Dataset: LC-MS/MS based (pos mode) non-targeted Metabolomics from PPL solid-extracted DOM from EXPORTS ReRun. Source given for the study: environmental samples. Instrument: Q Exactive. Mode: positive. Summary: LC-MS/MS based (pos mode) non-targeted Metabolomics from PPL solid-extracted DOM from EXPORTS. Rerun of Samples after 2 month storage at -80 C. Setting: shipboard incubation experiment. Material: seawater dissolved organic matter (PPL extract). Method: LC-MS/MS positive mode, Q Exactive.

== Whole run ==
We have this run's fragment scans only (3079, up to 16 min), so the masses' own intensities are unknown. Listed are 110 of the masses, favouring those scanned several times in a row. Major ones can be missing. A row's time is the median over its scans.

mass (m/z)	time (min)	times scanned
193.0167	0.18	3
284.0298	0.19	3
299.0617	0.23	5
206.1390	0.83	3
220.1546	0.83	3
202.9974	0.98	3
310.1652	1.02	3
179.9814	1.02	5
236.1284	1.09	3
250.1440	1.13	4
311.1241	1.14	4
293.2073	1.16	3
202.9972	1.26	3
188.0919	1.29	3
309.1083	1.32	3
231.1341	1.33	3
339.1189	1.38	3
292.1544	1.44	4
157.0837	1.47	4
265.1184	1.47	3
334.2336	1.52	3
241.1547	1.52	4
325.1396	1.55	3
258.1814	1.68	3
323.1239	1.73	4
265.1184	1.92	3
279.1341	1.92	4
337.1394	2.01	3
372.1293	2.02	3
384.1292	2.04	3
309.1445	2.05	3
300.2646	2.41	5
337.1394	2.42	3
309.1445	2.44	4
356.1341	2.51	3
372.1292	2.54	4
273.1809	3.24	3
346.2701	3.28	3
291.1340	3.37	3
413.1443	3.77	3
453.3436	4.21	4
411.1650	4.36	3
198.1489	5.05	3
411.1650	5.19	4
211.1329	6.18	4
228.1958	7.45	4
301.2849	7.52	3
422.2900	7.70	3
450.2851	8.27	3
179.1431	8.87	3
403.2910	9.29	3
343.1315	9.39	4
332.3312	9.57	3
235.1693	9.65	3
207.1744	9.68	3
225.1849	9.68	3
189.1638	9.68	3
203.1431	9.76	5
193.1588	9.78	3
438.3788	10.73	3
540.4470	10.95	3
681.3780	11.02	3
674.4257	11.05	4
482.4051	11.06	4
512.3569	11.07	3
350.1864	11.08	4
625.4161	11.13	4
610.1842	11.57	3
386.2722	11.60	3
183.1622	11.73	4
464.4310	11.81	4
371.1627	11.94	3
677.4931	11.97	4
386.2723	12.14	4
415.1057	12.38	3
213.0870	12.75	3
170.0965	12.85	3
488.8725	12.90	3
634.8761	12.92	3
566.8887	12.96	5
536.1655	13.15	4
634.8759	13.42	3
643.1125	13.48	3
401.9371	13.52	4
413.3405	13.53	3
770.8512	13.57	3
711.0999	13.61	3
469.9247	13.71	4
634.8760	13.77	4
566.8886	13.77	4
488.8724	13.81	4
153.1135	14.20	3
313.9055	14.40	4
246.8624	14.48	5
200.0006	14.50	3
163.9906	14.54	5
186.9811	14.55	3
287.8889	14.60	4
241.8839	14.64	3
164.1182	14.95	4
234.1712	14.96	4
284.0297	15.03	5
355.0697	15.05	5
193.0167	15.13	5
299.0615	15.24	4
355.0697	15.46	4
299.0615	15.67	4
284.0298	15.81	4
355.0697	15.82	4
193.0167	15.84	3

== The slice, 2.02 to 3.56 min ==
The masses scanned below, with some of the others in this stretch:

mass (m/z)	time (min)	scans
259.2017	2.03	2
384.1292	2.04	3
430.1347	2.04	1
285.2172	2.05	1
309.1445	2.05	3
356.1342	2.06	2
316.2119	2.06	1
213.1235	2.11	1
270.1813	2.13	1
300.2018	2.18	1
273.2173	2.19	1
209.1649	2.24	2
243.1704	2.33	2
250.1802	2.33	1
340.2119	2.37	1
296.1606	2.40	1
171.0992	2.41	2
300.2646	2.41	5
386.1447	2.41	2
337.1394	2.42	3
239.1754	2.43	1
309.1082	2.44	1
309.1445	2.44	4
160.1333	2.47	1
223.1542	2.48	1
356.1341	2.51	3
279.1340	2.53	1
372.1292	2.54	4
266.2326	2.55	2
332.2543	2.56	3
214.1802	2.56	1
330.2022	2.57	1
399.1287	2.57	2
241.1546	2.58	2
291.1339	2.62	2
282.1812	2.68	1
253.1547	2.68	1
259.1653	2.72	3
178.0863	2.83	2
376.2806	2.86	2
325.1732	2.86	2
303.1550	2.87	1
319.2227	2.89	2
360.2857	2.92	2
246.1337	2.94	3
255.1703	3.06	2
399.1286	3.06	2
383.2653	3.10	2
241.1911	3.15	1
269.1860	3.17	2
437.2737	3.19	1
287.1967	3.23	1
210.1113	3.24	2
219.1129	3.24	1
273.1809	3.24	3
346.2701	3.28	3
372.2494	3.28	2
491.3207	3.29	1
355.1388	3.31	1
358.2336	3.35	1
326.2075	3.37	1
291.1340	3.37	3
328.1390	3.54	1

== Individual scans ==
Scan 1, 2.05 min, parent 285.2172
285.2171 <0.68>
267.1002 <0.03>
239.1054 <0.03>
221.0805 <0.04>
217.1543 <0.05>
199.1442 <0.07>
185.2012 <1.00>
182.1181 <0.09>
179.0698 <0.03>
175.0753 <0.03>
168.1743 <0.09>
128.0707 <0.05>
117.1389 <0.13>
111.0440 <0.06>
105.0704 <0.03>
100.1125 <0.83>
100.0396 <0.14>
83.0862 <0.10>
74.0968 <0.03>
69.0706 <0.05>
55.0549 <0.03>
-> Best ion formula, uncertain: C15H29N2O3+. This ion alone may not settle the call.
Peak formulas, by exact mass:
285.2171 C15H29N2O3+ precursor
217.1543 C10H21N2O3+ (C5H8 lost)
199.1442 C10H19N2O2+ (C5H10O lost)
185.2012 C11H25N2+
182.1181 C10H16NO2+
168.1743 C11H22N+
128.0707 C6H10NO2+
117.1389 C6H17N2+
111.0440 C6H7O2+
100.1125 C6H14N+
100.0396 C4H6NO2+
83.0862 C6H11+
69.0706 C5H9+

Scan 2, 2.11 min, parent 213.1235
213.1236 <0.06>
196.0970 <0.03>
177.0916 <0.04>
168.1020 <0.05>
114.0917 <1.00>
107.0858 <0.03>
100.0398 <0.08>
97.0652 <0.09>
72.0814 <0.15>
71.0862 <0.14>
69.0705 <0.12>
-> The ion is C10H17N2O3+.
Peak formulas, by exact mass:
213.1236 C10H17N2O3+ precursor
168.1020 C9H14NO2+ (CH3NO lost)
114.0917 C6H12NO+ (C4H5NO2 lost)
100.0398 C4H6NO2+
97.0652 C6H9O+
72.0814 C4H10N+
71.0862 C5H11+
69.0705 C5H9+

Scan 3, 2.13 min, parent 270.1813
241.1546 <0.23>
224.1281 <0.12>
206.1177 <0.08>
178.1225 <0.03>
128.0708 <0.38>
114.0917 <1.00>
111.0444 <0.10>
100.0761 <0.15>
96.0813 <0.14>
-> The ion is C13H24N3O3+. This ion alone may not settle the call.
Peak formulas, by exact mass:
241.1546 C12H21N2O3+ (CH3N lost)
224.1281 C12H18NO3+ (CH6N2 lost)
206.1177 C12H16NO2+
128.0708 C6H10NO2+
114.0917 C6H12NO+
111.0444 C6H7O2+
100.0761 C5H10NO+
96.0813 C6H10N+

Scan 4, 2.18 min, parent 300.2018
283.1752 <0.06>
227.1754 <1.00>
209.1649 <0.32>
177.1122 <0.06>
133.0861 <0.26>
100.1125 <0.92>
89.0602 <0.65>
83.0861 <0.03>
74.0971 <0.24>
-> The ion is C12H30NO7+. Likely class: Organooxygen compounds.
Peak formulas, by exact mass:
283.1752 C12H27O7+ (NH3 lost)
133.0861 C6H13O3+
89.0602 C4H9O2+

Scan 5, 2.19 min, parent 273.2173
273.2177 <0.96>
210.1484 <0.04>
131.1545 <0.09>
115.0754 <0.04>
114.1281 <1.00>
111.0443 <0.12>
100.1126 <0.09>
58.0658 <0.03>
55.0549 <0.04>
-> Likely formula C14H28N2O3 ([M+H]+, ion C14H29N2O3+).
Peak formulas, by exact mass:
273.2177 C14H29N2O3+ precursor
131.1545 C7H19N2+
115.0754 C6H11O2+
114.1281 C7H16N+
111.0443 C6H7O2+
100.1126 C6H14N+
Candidates for C14H28N2O3 [M+H]+, with the chance of each:
CNCCCCCCNC(=O)CCCCCC(=O)O (in silico) (14%)
other (86%)

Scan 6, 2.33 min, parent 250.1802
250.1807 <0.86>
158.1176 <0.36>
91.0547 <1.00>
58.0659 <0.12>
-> Likely formula C15H24NO2 ([M]+, ion C15H24NO2+).
Peak formulas, by exact mass:
250.1807 C15H24NO2+ precursor
158.1176 C8H16NO2+ (C7H8 lost)
91.0547 C7H7+
58.0659 C3H8N+
Candidates, with the chance of each:
C[N+](C)(CCCCCC(=O)O)Cc1ccccc1 as [M]+ (in silico) (21%)
8-(benzylamino)octanoic acid, O=C(O)CCCCCCCNCc1ccccc1 as [M+H]+ (3%)
other (76%)

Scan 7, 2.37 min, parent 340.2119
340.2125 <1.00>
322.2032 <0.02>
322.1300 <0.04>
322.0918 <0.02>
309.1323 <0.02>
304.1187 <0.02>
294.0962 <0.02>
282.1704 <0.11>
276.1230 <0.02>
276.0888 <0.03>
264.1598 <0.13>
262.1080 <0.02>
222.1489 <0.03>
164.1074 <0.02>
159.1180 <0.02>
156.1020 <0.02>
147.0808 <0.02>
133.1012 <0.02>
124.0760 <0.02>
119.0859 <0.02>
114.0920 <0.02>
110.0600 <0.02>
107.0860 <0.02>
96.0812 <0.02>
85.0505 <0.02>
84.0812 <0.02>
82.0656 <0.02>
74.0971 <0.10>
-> Best ion formula, uncertain: C18H30NO5+.
Peak formulas, by exact mass:
340.2125 C18H30NO5+ precursor
282.1704 C15H24NO4+ (C3H6O lost)
264.1598 C15H22NO3+ (C3H8O2 lost)
222.1489 C13H20NO2+
164.1074 C10H14NO+
159.1180 C12H15+
156.1020 C8H14NO2+
147.0808 C10H11O+
133.1012 C10H13+
124.0760 C7H10NO+
119.0859 C9H11+
114.0920 C6H12NO+
110.0600 C6H8NO+
107.0860 C8H11+
96.0812 C6H10N+
84.0812 C5H10N+
82.0656 C5H8N+
74.0971 C4H12N+

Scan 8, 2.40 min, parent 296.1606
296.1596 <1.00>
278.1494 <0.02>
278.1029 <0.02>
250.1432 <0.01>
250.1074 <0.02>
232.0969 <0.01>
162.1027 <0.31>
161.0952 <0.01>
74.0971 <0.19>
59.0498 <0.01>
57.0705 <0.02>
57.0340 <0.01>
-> Best ion formula, uncertain: C14H22N3O4+. This ion alone may not settle the call.
Peak formulas, by exact mass:
296.1596 C14H22N3O4+ precursor
250.1074 C13H16NO4+ (CH6N2 lost)
232.0969 C13H14NO3+
162.1027 C9H12N3+
74.0971 C4H12N+
57.0705 C4H9+

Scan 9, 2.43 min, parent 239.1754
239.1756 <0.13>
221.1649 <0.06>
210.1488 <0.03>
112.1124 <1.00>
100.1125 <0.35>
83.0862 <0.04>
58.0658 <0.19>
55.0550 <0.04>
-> The ion is C13H23N2O2+.
Peak formulas, by exact mass:
239.1756 C13H23N2O2+ precursor
221.1649 C13H21N2O+ (H2O lost)
112.1124 C7H14N+
100.1125 C6H14N+
58.0658 C3H8N+
55.0550 C4H7+

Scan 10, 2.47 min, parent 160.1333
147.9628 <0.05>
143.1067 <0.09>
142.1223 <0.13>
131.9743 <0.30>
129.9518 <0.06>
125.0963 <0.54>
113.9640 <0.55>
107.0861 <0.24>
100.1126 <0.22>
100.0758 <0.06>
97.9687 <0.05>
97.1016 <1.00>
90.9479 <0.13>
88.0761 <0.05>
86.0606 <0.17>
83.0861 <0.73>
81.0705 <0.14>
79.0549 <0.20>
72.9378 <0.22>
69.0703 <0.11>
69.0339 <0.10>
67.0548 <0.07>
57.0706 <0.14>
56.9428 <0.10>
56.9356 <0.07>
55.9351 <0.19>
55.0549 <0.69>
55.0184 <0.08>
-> The ion is C8H18NO2+.
Peak formulas, by exact mass:
143.1067 C8H15O2+ (NH3 lost)
142.1223 C8H16NO+ (H2O lost)
125.0963 C8H13O+ (H2O + NH3 lost)
107.0861 C8H11+ (2 H2O + NH3 lost)
100.1126 C6H14N+ (C2H4O2 lost)
100.0758 C5H10NO+ (C3H8O lost)
97.1016 C7H13+ (CH5NO2 lost)
88.0761 C4H10NO+ (C4H8O lost)
86.0606 C4H8NO+ (C4H10O lost)
83.0861 C6H11+ (C2H7NO2 lost)
81.0705 C6H9+
79.0549 C6H7+
69.0703 C5H9+ (C3H9NO2 lost)
69.0339 C4H5O+
67.0548 C5H7+
57.0706 C4H9+
55.0549 C4H7+
55.0184 C3H3O+

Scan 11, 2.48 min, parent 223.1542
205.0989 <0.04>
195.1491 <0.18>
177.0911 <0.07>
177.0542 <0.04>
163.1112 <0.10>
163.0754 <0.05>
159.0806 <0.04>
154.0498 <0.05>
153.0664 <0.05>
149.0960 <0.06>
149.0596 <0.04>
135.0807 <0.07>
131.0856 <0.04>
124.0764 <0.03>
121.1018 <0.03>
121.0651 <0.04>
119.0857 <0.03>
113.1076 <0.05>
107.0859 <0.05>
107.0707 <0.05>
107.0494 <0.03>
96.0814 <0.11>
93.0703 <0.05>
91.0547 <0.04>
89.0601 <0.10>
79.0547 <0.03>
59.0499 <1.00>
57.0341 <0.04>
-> Likely formula C10H22O5 ([M+H]+, ion C10H23O5+).
Peak formulas, by exact mass:
135.0807 C9H11O+
121.0651 C8H9O+
107.0859 C8H11+
107.0707 C4H11O3+
93.0703 C7H9+
91.0547 C7H7+
89.0601 C4H9O2+
59.0499 C3H7O+

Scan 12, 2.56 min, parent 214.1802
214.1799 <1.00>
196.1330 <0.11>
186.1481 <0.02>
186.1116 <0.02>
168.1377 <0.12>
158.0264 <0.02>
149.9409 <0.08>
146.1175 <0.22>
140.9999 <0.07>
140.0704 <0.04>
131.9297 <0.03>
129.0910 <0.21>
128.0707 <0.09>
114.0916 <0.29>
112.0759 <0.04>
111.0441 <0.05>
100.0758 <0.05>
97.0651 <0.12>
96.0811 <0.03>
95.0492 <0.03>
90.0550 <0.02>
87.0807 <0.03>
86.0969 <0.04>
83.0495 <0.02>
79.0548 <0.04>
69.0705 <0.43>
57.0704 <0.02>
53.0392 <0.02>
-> Likely formula C12H23NO2 ([M+H]+, ion C12H24NO2+).
Peak formulas, by exact mass:
214.1799 C12H24NO2+ precursor
146.1175 C7H16NO2+ (C5H8 lost)
129.0910 C7H13O2+ (C5H11N lost)
128.0707 C6H10NO2+ (C6H14 lost)
114.0916 C6H12NO+
112.0759 C6H10NO+
111.0441 C6H7O2+
100.0758 C5H10NO+
97.0651 C6H9O+
96.0811 C6H10N+
95.0492 C6H7O+
90.0550 C3H8NO2+
87.0807 C5H11O+
86.0969 C5H12N+
83.0495 C5H7O+
79.0548 C6H7+
69.0705 C5H9+
57.0704 C4H9+
53.0392 C4H5+

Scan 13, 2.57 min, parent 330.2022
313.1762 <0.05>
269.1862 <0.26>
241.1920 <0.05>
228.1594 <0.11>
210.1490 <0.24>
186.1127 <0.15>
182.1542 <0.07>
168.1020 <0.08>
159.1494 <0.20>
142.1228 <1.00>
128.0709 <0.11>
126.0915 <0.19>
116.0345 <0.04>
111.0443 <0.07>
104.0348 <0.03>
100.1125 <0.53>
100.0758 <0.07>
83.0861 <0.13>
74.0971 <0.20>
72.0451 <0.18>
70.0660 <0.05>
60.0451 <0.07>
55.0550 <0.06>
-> The ion is C15H28N3O5+.
Peak formulas, by exact mass:
313.1762 C15H25N2O5+ (NH3 lost)
269.1862 C14H25N2O3+ (CH3NO2 lost)
241.1920 C13H25N2O2+ (C2H3NO3 lost)
228.1594 C12H22NO3+
210.1490 C12H20NO2+
186.1127 C9H16NO3+
182.1542 C11H20NO+
168.1020 C9H14NO2+
159.1494 C8H19N2O+
142.1228 C8H16NO+
128.0709 C6H10NO2+
126.0915 C7H12NO+
116.0345 C4H6NO3+
111.0443 C6H7O2+
100.1125 C6H14N+
100.0758 C5H10NO+
83.0861 C6H11+
74.0971 C4H12N+
72.0451 C3H6NO+
70.0660 C4H8N+
60.0451 C2H6NO+
55.0550 C4H7+

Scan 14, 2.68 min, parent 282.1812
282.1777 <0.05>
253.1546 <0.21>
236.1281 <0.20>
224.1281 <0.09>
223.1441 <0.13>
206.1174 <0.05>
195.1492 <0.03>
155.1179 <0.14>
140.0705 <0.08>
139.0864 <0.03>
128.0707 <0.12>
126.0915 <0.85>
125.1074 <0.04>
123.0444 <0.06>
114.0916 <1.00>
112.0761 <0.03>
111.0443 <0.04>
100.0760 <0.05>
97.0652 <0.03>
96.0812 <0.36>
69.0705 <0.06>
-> Best ion formula, uncertain: C14H24N3O3+.
Peak formulas, by exact mass:
253.1546 C13H21N2O3+ (CH3N lost)
236.1281 C13H18NO3+ (CH6N2 lost)
224.1281 C12H18NO3+ (C2H6N2 lost)
223.1441 C12H19N2O2+ (C2H5NO lost)
206.1174 C12H16NO2+ (C2H8N2O lost)
155.1179 C8H15N2O+
140.0705 C7H10NO2+
128.0707 C6H10NO2+
126.0915 C7H12NO+
123.0444 C7H7O2+
114.0916 C6H12NO+
111.0443 C6H7O2+
100.0760 C5H10NO+
96.0812 C6H10N+
69.0705 C5H9+

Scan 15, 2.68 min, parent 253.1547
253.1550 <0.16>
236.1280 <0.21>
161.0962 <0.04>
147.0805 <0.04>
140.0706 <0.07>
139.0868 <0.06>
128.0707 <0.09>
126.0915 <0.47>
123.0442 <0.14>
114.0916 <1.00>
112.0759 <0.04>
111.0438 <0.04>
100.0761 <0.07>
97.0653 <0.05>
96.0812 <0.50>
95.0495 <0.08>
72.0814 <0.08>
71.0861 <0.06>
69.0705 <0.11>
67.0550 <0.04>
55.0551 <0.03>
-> The ion is C13H21N2O3+.
Peak formulas, by exact mass:
253.1550 C13H21N2O3+ precursor
236.1280 C13H18NO3+ (NH3 lost)
140.0706 C7H10NO2+
139.0868 C7H11N2O+
128.0707 C6H10NO2+
126.0915 C7H12NO+
123.0442 C7H7O2+
114.0916 C6H12NO+
112.0759 C6H10NO+
111.0438 C6H7O2+
100.0761 C5H10NO+
97.0653 C6H9O+
96.0812 C6H10N+
95.0495 C6H7O+
72.0814 C4H10N+
71.0861 C5H11+
69.0705 C5H9+

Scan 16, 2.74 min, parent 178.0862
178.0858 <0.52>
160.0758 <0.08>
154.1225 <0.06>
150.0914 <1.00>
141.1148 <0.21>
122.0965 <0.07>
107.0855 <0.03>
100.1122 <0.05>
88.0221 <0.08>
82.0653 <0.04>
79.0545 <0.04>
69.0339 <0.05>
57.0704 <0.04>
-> The ion is C10H12NO2+. This scan alone may not settle the call.
Peak formulas, by exact mass:
178.0858 C10H12NO2+ precursor
160.0758 C10H10NO+ (H2O lost)
150.0914 C9H12NO+ (CO lost)
122.0965 C8H12N+ (C2O2 lost)
79.0545 C6H7+ (C4H5NO2 lost)
69.0339 C4H5O+

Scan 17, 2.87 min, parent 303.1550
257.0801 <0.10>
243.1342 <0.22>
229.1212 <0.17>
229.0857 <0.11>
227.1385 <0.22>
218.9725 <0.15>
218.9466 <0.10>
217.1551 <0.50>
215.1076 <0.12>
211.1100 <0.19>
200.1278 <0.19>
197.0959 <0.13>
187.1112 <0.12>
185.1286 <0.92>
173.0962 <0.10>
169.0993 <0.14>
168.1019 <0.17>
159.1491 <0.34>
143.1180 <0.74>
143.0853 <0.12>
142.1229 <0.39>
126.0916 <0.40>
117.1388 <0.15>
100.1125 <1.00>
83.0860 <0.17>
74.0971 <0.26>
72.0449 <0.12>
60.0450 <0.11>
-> Losses from the precursor: C2H4O2 to 243.1342, C3H2O3 to 217.1551. Formula candidates: C13H23N2O6+ 0.61. If right, neutral C13H22N2O6, [M+H]+. Under C13H23N2O6+: assigned ions: 243.1342 C11H19N2O4+, 217.1551 C10H21N2O3+, 200.1278 C10H18NO3+, 185.1286 C9H17N2O2+, 173.0962 C12H13O+, 168.1019 C9H14NO2+, 159.1491 C8H19N2O+, 143.1180 C7H15N2O+, 143.0853 C11H11+, 142.1229 C8H16NO+, 126.0916 C7H12NO+, 117.1388 C6H17N2+, 100.1125 C6H14N+, 83.0860 C6H11+, 74.0971 C4H12N+, 72.0449 C3H6NO+, 60.0450 C2H6NO+. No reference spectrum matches.

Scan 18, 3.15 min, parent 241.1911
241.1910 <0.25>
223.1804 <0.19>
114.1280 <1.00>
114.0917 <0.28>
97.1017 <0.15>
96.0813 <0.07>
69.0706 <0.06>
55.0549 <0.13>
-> Best ion formula, uncertain: C13H25N2O2+.
Peak formulas, by exact mass:
241.1910 C13H25N2O2+ precursor
223.1804 C13H23N2O+ (H2O lost)
114.1280 C7H16N+
114.0917 C6H12NO+
97.1017 C7H13+
96.0813 C6H10N+
69.0706 C5H9+
55.0549 C4H7+

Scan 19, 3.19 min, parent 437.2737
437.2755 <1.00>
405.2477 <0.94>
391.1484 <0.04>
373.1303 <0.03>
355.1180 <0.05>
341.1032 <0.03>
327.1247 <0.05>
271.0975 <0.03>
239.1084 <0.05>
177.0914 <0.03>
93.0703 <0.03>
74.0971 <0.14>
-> The ion is C20H38N4NaO5+. This ion alone may not settle the call.
Peak formulas, by exact mass:
437.2755 C20H38N4NaO5+ precursor
405.2477 C19H34N4NaO4+ (CH4O lost)
74.0971 C4H12N+

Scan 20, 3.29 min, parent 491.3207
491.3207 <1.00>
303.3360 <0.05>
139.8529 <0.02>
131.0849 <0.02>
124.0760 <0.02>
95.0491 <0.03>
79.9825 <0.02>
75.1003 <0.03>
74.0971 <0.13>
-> Best ion formula, uncertain: C24H44N4NaO5+. This ion alone may not settle the call.
Peak formulas, by exact mass:
491.3207 C24H44N4NaO5+ precursor
131.0849 C10H11+
124.0760 C7H10NO+
95.0491 C6H7O+
74.0971 C4H12N+

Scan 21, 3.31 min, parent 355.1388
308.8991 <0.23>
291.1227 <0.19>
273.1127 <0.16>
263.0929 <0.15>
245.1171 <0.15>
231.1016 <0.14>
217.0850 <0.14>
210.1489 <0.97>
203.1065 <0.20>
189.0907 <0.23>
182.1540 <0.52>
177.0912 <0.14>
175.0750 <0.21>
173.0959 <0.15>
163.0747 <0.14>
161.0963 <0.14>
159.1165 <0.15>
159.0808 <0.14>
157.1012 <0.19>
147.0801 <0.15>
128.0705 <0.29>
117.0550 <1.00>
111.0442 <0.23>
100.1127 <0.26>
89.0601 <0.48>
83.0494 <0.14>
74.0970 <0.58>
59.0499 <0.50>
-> Likely formula C17H22O8 ([M+H]+, ion C17H23O8+).
Peak formulas, by exact mass:
291.1227 C16H19O5+ (CH2O2 + H2O lost)
273.1127 C16H17O4+
263.0929 C14H15O5+ (C3H8O3 lost)
245.1171 C15H17O3+
231.1016 C14H15O3+
203.1065 C13H15O2+
189.0907 C12H13O2+
177.0912 C11H13O2+
175.0750 C11H11O2+
173.0959 C12H13O+
161.0963 C11H13O+
159.1165 C12H15+
159.0808 C11H11O+
157.1012 C12H13+
147.0801 C10H11O+
117.0550 C5H9O3+
111.0442 C6H7O2+
89.0601 C4H9O2+
83.0494 C5H7O+
59.0499 C3H7O+

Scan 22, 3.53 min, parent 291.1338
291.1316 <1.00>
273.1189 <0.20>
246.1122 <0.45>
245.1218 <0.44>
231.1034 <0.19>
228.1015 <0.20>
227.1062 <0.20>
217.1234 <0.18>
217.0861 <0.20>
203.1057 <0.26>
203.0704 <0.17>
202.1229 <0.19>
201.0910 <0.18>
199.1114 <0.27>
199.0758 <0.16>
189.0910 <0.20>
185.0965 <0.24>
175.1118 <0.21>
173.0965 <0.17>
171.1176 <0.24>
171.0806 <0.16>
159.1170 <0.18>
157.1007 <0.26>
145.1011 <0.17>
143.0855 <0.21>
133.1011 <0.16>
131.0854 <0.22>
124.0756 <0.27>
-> Losses from the precursor: CH3NO to 246.1122. By mass alone: 159.1170 C12H15+, 145.1011 C11H13+, 143.0855 C11H11+, 133.1011 C10H13+, 131.0854 C10H11+, 124.0756 C7H10NO+. No confident formula. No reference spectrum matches.

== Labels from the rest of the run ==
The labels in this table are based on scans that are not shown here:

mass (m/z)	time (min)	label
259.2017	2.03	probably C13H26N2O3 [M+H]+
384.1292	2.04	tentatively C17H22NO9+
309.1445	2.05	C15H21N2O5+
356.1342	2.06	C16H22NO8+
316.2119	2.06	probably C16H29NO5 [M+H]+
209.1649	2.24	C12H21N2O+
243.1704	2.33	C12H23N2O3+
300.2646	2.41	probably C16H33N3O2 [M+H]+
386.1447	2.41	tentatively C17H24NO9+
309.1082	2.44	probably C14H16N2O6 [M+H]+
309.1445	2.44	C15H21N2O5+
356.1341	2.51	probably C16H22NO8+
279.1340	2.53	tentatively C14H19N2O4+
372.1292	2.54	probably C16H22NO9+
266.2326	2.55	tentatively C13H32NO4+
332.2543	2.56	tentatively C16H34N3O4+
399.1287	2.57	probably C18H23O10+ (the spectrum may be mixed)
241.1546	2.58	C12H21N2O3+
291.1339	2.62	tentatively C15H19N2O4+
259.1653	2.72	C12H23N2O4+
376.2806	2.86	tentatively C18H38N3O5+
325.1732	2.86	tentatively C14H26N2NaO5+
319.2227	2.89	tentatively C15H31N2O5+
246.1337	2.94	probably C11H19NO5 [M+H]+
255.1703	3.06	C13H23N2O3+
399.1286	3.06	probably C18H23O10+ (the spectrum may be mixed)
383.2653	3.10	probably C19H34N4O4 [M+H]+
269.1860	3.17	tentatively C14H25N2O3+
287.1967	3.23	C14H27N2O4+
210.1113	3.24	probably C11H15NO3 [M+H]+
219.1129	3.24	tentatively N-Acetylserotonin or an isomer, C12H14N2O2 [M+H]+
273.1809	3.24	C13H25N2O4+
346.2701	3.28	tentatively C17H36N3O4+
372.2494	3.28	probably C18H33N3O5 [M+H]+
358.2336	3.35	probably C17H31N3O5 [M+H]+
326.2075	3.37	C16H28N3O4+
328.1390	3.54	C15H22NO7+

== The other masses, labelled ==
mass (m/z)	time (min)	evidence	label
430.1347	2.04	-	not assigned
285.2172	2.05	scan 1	tentatively C15H29N2O3+
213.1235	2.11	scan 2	C10H17N2O3+
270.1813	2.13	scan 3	probably C13H24N3O3+
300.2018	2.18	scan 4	C12H30NO7+
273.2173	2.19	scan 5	probably C14H28N2O3 [M+H]+
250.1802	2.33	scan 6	probably C15H24NO2 [M]+
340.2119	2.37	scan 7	tentatively C18H30NO5+
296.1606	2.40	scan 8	tentatively C14H22N3O4+
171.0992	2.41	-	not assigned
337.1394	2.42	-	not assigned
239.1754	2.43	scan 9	C13H23N2O2+
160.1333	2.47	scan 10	C8H18NO2+
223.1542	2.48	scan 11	probably C10H22O5 [M+H]+
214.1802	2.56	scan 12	probably C12H23NO2 [M+H]+
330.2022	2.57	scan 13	C15H28N3O5+
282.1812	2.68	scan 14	tentatively C14H24N3O3+
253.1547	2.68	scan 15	C13H21N2O3+
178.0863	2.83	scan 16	probably C10H12NO2+
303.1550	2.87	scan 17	not assigned
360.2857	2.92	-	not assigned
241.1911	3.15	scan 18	tentatively C13H25N2O2+
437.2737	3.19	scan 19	probably C20H38N4NaO5+
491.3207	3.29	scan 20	tentatively C24H44N4NaO5+
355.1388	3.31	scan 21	probably C17H22O8 [M+H]+
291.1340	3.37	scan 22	not assigned